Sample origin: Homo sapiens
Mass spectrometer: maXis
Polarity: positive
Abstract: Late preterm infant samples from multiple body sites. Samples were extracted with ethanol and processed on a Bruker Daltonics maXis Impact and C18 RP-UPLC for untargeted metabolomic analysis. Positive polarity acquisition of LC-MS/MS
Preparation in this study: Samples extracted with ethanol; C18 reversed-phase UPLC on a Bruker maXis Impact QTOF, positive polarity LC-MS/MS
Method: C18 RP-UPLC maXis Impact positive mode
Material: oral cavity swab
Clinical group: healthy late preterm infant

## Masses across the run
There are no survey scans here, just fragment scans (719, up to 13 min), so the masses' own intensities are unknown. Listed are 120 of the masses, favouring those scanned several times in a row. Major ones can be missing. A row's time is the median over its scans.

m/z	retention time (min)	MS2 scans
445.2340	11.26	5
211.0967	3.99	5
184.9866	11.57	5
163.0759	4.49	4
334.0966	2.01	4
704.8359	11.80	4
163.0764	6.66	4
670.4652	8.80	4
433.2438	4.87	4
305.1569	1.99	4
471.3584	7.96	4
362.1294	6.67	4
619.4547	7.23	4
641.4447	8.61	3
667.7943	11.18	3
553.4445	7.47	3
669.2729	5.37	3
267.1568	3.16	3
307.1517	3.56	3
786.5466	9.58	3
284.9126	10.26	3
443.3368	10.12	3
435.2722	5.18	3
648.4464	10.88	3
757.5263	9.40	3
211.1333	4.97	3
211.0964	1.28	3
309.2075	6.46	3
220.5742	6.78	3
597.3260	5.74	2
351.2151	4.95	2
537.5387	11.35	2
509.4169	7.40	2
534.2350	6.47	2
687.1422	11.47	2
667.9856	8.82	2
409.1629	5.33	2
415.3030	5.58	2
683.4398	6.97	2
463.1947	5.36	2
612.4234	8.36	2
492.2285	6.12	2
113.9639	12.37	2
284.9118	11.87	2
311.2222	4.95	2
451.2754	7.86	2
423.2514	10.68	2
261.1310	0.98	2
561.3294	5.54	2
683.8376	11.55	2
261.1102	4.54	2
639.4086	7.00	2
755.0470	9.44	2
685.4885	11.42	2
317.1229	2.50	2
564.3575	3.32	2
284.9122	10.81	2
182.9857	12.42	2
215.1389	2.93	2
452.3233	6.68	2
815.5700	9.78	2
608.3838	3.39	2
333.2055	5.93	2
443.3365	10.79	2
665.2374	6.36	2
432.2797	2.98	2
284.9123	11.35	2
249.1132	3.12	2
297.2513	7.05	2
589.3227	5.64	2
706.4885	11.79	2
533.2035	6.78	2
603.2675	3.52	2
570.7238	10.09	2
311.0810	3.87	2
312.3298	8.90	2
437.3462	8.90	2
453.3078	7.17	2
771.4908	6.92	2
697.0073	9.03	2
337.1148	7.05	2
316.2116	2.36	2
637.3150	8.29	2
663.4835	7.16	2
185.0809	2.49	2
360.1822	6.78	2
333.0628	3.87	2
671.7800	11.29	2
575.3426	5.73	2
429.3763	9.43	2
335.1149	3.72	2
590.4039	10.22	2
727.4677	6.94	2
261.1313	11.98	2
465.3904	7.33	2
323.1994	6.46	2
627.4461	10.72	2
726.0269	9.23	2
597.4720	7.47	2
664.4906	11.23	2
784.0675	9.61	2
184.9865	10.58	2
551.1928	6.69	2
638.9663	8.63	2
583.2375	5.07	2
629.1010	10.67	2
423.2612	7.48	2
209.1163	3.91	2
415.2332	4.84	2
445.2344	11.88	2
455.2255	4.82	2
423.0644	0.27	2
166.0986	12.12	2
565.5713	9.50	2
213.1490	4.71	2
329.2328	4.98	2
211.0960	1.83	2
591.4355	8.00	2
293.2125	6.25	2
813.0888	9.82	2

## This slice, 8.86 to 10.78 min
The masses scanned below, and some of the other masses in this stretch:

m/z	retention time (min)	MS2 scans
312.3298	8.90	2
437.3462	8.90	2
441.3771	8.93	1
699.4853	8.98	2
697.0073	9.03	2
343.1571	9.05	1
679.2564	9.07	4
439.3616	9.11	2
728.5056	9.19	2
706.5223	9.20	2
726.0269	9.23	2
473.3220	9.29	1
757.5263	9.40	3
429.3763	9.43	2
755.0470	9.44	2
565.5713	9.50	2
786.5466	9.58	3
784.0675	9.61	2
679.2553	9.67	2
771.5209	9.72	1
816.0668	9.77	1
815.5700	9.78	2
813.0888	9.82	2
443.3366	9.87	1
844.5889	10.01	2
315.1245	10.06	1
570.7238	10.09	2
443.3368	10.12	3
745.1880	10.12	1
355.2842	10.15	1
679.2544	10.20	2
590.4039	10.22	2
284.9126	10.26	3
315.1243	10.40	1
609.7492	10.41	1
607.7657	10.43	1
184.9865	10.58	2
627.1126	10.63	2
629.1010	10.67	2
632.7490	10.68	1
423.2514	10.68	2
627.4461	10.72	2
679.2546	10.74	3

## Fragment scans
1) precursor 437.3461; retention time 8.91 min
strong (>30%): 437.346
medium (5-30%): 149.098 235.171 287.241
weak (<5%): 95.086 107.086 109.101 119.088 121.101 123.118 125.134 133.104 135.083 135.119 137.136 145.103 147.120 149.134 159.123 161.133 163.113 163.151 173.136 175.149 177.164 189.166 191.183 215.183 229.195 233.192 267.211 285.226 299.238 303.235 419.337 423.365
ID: Composition C30H45O2+; not identified further. This scan alone may not settle the call.
Fragment ions: m/z 95.086 C7H11+ | m/z 107.086 C8H11+ | m/z 109.101 C8H13+ | m/z 121.101 C9H13+ | m/z 123.118 C9H15+ | m/z 125.134 C9H17+ | m/z 135.119 C10H15+ | m/z 145.103 C11H13+ | m/z 149.098 C10H13O+ | m/z 149.134 C11H17+ | m/z 161.133 C12H17+ | m/z 163.113 C11H15O+ | m/z 175.149 C13H19+ | m/z 177.164 C13H21+ | m/z 189.166 C14H21+ | m/z 229.195 C17H25+ | m/z 233.192 C16H25O+ | m/z 235.171 C15H23O2+ | m/z 267.211 C20H27+ | m/z 299.238 C21H31O+ | m/z 303.235 C20H31O2+ | m/z 437.346 precursor
Ranked candidates for C30H44O2 [M+H]+: CC1CCC2(C)CCC3(C)C(=CC(=O)C4C5(C)C=CC(=O)C(C)(C)C5CCC43C)C2C1C (in silico) 10% | CC1(C)CCC2(C)CCC3(C)C(=CC(=O)C4C5(C)C=CC(=O)C(C)(C)C5CCC43C)C2C1 (in silico) 9% | not listed 81%

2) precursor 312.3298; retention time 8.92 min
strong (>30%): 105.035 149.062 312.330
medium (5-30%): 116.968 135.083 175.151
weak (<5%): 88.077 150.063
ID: Composition C20H42NO+; not identified further. This scan alone may not settle the call. Much of the strong signal is not assigned to this ion.

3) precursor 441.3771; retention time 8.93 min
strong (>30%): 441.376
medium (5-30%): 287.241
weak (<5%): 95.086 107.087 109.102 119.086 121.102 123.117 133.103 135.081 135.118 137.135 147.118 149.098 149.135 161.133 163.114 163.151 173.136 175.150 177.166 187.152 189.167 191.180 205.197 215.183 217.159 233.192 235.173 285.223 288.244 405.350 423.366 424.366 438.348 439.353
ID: Likely formula C30H48O2 ([M+H]+, ion C30H49O2+). This scan alone may not settle the call.
Fragment ions: m/z 95.086 C7H11+ | m/z 107.087 C8H11+ | m/z 109.102 C8H13+ | m/z 119.086 C9H11+ | m/z 121.102 C9H13+ | m/z 123.117 C9H15+ | m/z 133.103 C10H13+ | m/z 135.081 C9H11O+ | m/z 135.118 C10H15+ | m/z 147.118 C11H15+ | m/z 149.098 C10H13O+ | m/z 161.133 C12H17+ | m/z 163.114 C11H15O+ | m/z 175.150 C13H19+ | m/z 177.166 C13H21+ | m/z 191.180 C14H23+ | m/z 205.197 C15H25+ | m/z 217.159 C15H21O+ | m/z 233.192 C16H25O+ | m/z 285.223 C20H29O+ | m/z 405.350 C30H45+ | m/z 423.366 C30H47O+ | m/z 441.376 precursor
Ranked candidates for C30H48O2 [M+H]+: 11-oxo-alpha-amyrin, CC1CCC2(C)CCC3(C)C(=CC(=O)C4C5(C)CCC(O)C(C)(C)C5CCC43C)C2C1C 12% | 11-oxo-beta-amyrin, CC1(C)CCC2(C)CCC3(C)C(=CC(=O)C4C5(C)CCC(O)C(C)(C)C5CCC43C)C2C1 10% | not listed 78%

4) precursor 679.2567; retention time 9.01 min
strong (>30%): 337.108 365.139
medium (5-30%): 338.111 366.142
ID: Ranked ion formulas (unconfirmed): C33H43O15+, score 0.37; C31H44NaO15+, score 0.25; C40H39O10+, score 0.10.

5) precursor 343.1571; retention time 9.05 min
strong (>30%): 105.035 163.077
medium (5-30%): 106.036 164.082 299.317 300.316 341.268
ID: Tentatively Di(propylene glycol) dibenzoate, CC(COCC(C)OC(=O)c1ccccc1)OC(=O)c1ccccc1 (C20H22O5, [M+H]+).
Fragment ions: m/z 105.035 C7H5O+ | m/z 163.077 C10H11O2+
Ranked candidates for C20H22O5 [M+H]+: Di(propylene glycol) dibenzoate, CC(COCC(C)OC(=O)c1ccccc1)OC(=O)c1ccccc1 60% | 2-(2-benzoyloxypropoxy)propyl benzoate, CC(COC(=O)c1ccccc1)OCC(C)OC(=O)c1ccccc1 11% | 3-(3-benzoyloxypropoxy)propyl benzoate, O=C(OCCCOCCCOC(=O)c1ccccc1)c1ccccc1 10% | 2-(1-benzoyloxypropan-2-yloxy)propyl benzoate, CC(COC(=O)c1ccccc1)OC(C)COC(=O)c1ccccc1 9% | not listed 10%

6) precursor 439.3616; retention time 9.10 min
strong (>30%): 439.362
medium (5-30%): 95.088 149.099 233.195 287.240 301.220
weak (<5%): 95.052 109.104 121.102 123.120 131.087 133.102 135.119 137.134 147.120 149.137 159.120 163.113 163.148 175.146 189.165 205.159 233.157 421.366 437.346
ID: Composition C30H47O2+; not identified further. This scan alone may not settle the call.

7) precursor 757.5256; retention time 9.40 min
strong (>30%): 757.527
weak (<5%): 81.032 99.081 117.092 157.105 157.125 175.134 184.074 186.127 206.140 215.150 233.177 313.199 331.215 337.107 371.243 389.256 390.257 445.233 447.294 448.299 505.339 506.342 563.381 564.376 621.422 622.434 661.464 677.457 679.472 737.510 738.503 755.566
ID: Ion formula probably C42H75N2NaO6P+. This ion alone may not settle the call.
Fragment ions: m/z 99.081 C6H11O+ | m/z 117.092 C6H13O2+ | m/z 215.150 C12H20N2Na+ | m/z 757.527 precursor

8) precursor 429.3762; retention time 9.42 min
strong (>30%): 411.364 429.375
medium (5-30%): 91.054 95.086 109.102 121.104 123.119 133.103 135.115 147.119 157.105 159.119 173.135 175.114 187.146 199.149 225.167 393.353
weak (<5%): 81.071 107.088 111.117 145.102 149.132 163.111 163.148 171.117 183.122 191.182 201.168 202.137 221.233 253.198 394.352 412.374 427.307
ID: Ion formula probably C29H49O2+.
Fragment ions: m/z 81.071 C6H9+ | m/z 91.054 C7H7+ | m/z 95.086 C7H11+ | m/z 109.102 C8H13+ | m/z 111.117 C8H15+ | m/z 123.119 C9H15+ | m/z 133.103 C10H13+ | m/z 145.102 C11H13+ | m/z 149.132 C11H17+ | m/z 159.119 C12H15+ | m/z 163.111 C11H15O+ | m/z 163.148 C12H19+ | m/z 171.117 C13H15+ | m/z 175.114 C12H15O+ | m/z 187.146 C14H19+ | m/z 199.149 C15H19+ | m/z 225.167 C17H21+ | m/z 393.353 C29H45+ | m/z 411.364 C29H47O+ | m/z 429.375 precursor

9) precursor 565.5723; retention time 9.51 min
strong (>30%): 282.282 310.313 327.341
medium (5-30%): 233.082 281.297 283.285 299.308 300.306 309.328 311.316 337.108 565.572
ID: Likely N-[2-(hexadecanoylamino)ethyl]octadecanamide, CCCCCCCCCCCCCCCCCC(=O)NCCNC(=O)CCCCCCCCCCCCCCC or a close isomer (C36H72N2O2, [M+H]+).
Fragment ions: m/z 281.297 C18H37N2+ | m/z 282.282 C18H36NO+ | m/z 299.308 C18H39N2O+ | m/z 309.328 C20H41N2+ | m/z 310.313 C20H40NO+ | m/z 327.341 C20H43N2O+ | m/z 565.572 precursor

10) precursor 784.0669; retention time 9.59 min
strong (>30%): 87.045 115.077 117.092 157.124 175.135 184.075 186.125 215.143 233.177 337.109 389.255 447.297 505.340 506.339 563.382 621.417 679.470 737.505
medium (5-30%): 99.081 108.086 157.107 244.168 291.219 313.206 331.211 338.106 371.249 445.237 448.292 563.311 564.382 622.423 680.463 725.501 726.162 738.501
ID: By mass alone: 157.124 C9H17O2+, 115.077 C6H11O2+, 87.045 C4H7O2+.

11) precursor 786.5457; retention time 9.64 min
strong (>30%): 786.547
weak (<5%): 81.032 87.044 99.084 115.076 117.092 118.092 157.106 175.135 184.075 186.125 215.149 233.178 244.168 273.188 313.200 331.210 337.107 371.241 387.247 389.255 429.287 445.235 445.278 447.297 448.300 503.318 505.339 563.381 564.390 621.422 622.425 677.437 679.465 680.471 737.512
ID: Ion formula probably C44H78NNaO7P+. This ion alone may not settle the call.
Fragment ions: m/z 87.044 C4H7O2+ | m/z 115.076 C6H11O2+ | m/z 117.092 C6H13O2+ | m/z 186.125 C11H17NNa+ | m/z 273.188 C18H25O2+ | m/z 503.318 C26H48O7P+ | m/z 786.547 precursor

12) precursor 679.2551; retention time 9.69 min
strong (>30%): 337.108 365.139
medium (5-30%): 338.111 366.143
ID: Ranked ion formulas (unconfirmed): C40H39O10+, score 0.16.

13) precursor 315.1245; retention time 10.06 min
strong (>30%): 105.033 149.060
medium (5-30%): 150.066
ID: Likely Diethylene glycol dibenzoate, O=C(OCCOCCOC(=O)c1ccccc1)c1ccccc1 or a close isomer (C18H18O5, [M+H]+).
Fragment ions: m/z 105.033 C7H5O+ | m/z 149.060 C9H9O2+
Ranked candidates for C18H18O5 [M+H]+: Diethylene glycol dibenzoate, O=C(OCCOCCOC(=O)c1ccccc1)c1ccccc1 45% | not listed 55%

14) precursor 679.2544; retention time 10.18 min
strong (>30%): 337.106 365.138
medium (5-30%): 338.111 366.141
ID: Ranked ion formulas (unconfirmed): C40H39O10+, score 0.17.

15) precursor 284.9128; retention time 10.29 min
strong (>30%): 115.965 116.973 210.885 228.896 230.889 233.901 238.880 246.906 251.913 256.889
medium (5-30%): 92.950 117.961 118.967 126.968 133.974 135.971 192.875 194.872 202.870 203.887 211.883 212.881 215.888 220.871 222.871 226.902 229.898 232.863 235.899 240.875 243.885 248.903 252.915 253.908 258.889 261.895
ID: Reads as inorganic or metal-containing ion.

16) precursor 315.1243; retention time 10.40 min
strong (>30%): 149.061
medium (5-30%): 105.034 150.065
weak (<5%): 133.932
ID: Likely Diethylene glycol dibenzoate, O=C(OCCOCCOC(=O)c1ccccc1)c1ccccc1 or a close isomer (C18H18O5, [M+H]+).
Fragment ions: m/z 105.034 C7H5O+ | m/z 149.061 C9H9O2+
Ranked candidates for C18H18O5 [M+H]+: Diethylene glycol dibenzoate, O=C(OCCOCCOC(=O)c1ccccc1)c1ccccc1 45% | not listed 55%

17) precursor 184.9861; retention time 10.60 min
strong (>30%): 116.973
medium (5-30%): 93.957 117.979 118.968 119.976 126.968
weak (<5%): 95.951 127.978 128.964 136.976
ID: Reads as inorganic or metal-containing ion.

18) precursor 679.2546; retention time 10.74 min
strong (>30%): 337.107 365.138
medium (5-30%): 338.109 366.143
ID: Ranked ion formulas (unconfirmed): C40H39O10+, score 0.33.

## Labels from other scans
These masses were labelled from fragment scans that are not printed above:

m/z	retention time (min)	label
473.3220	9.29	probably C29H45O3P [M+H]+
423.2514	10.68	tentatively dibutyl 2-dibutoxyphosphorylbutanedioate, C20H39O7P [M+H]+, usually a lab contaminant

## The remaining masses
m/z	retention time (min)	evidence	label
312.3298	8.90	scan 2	probably C20H42NO+ (the spectrum may be mixed)
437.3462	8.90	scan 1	probably C30H45O2+
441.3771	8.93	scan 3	probably C30H48O2 [M+H]+
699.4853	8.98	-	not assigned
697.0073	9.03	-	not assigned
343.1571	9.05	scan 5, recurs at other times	tentatively Di(propylene glycol) dibenzoate, C20H22O5 [M+H]+, usually a lab contaminant (perhaps background, or a peak's tail)
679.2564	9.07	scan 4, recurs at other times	not assigned (perhaps background, or a peak's tail)
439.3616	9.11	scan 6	probably C30H47O2+
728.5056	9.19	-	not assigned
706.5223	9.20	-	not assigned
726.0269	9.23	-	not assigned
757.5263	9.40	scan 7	tentatively C42H75N2NaO6P+
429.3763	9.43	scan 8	tentatively C29H49O2+
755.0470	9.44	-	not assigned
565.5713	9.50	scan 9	likely N-[2-(hexadecanoylamino)ethyl]octadecanamide or an isomer, C36H72N2O2 [M+H]+, usually a lab contaminant
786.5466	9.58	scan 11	tentatively C44H78NNaO7P+
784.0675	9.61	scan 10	not assigned
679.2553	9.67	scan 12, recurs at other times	not assigned (perhaps background, or a peak's tail)
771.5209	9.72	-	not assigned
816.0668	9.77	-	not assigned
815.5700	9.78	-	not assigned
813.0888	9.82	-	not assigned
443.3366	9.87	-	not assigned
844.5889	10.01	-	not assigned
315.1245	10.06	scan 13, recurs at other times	likely Diethylene glycol dibenzoate or an isomer, C18H18O5 [M+H]+, usually a lab contaminant (perhaps background, or a peak's tail)
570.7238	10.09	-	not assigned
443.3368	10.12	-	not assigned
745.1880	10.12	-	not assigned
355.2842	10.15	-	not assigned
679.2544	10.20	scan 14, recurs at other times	not assigned (perhaps background, or a peak's tail)
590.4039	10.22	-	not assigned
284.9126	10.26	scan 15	probably an inorganic or metal-containing ion
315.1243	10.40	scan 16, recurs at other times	likely Diethylene glycol dibenzoate or an isomer, C18H18O5 [M+H]+, usually a lab contaminant (perhaps background, or a peak's tail)
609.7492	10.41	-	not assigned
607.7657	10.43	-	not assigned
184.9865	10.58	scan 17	probably an inorganic or metal-containing ion
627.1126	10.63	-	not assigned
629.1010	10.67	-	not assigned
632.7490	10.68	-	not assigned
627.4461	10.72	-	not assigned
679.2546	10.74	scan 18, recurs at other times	not assigned (perhaps background, or a peak's tail)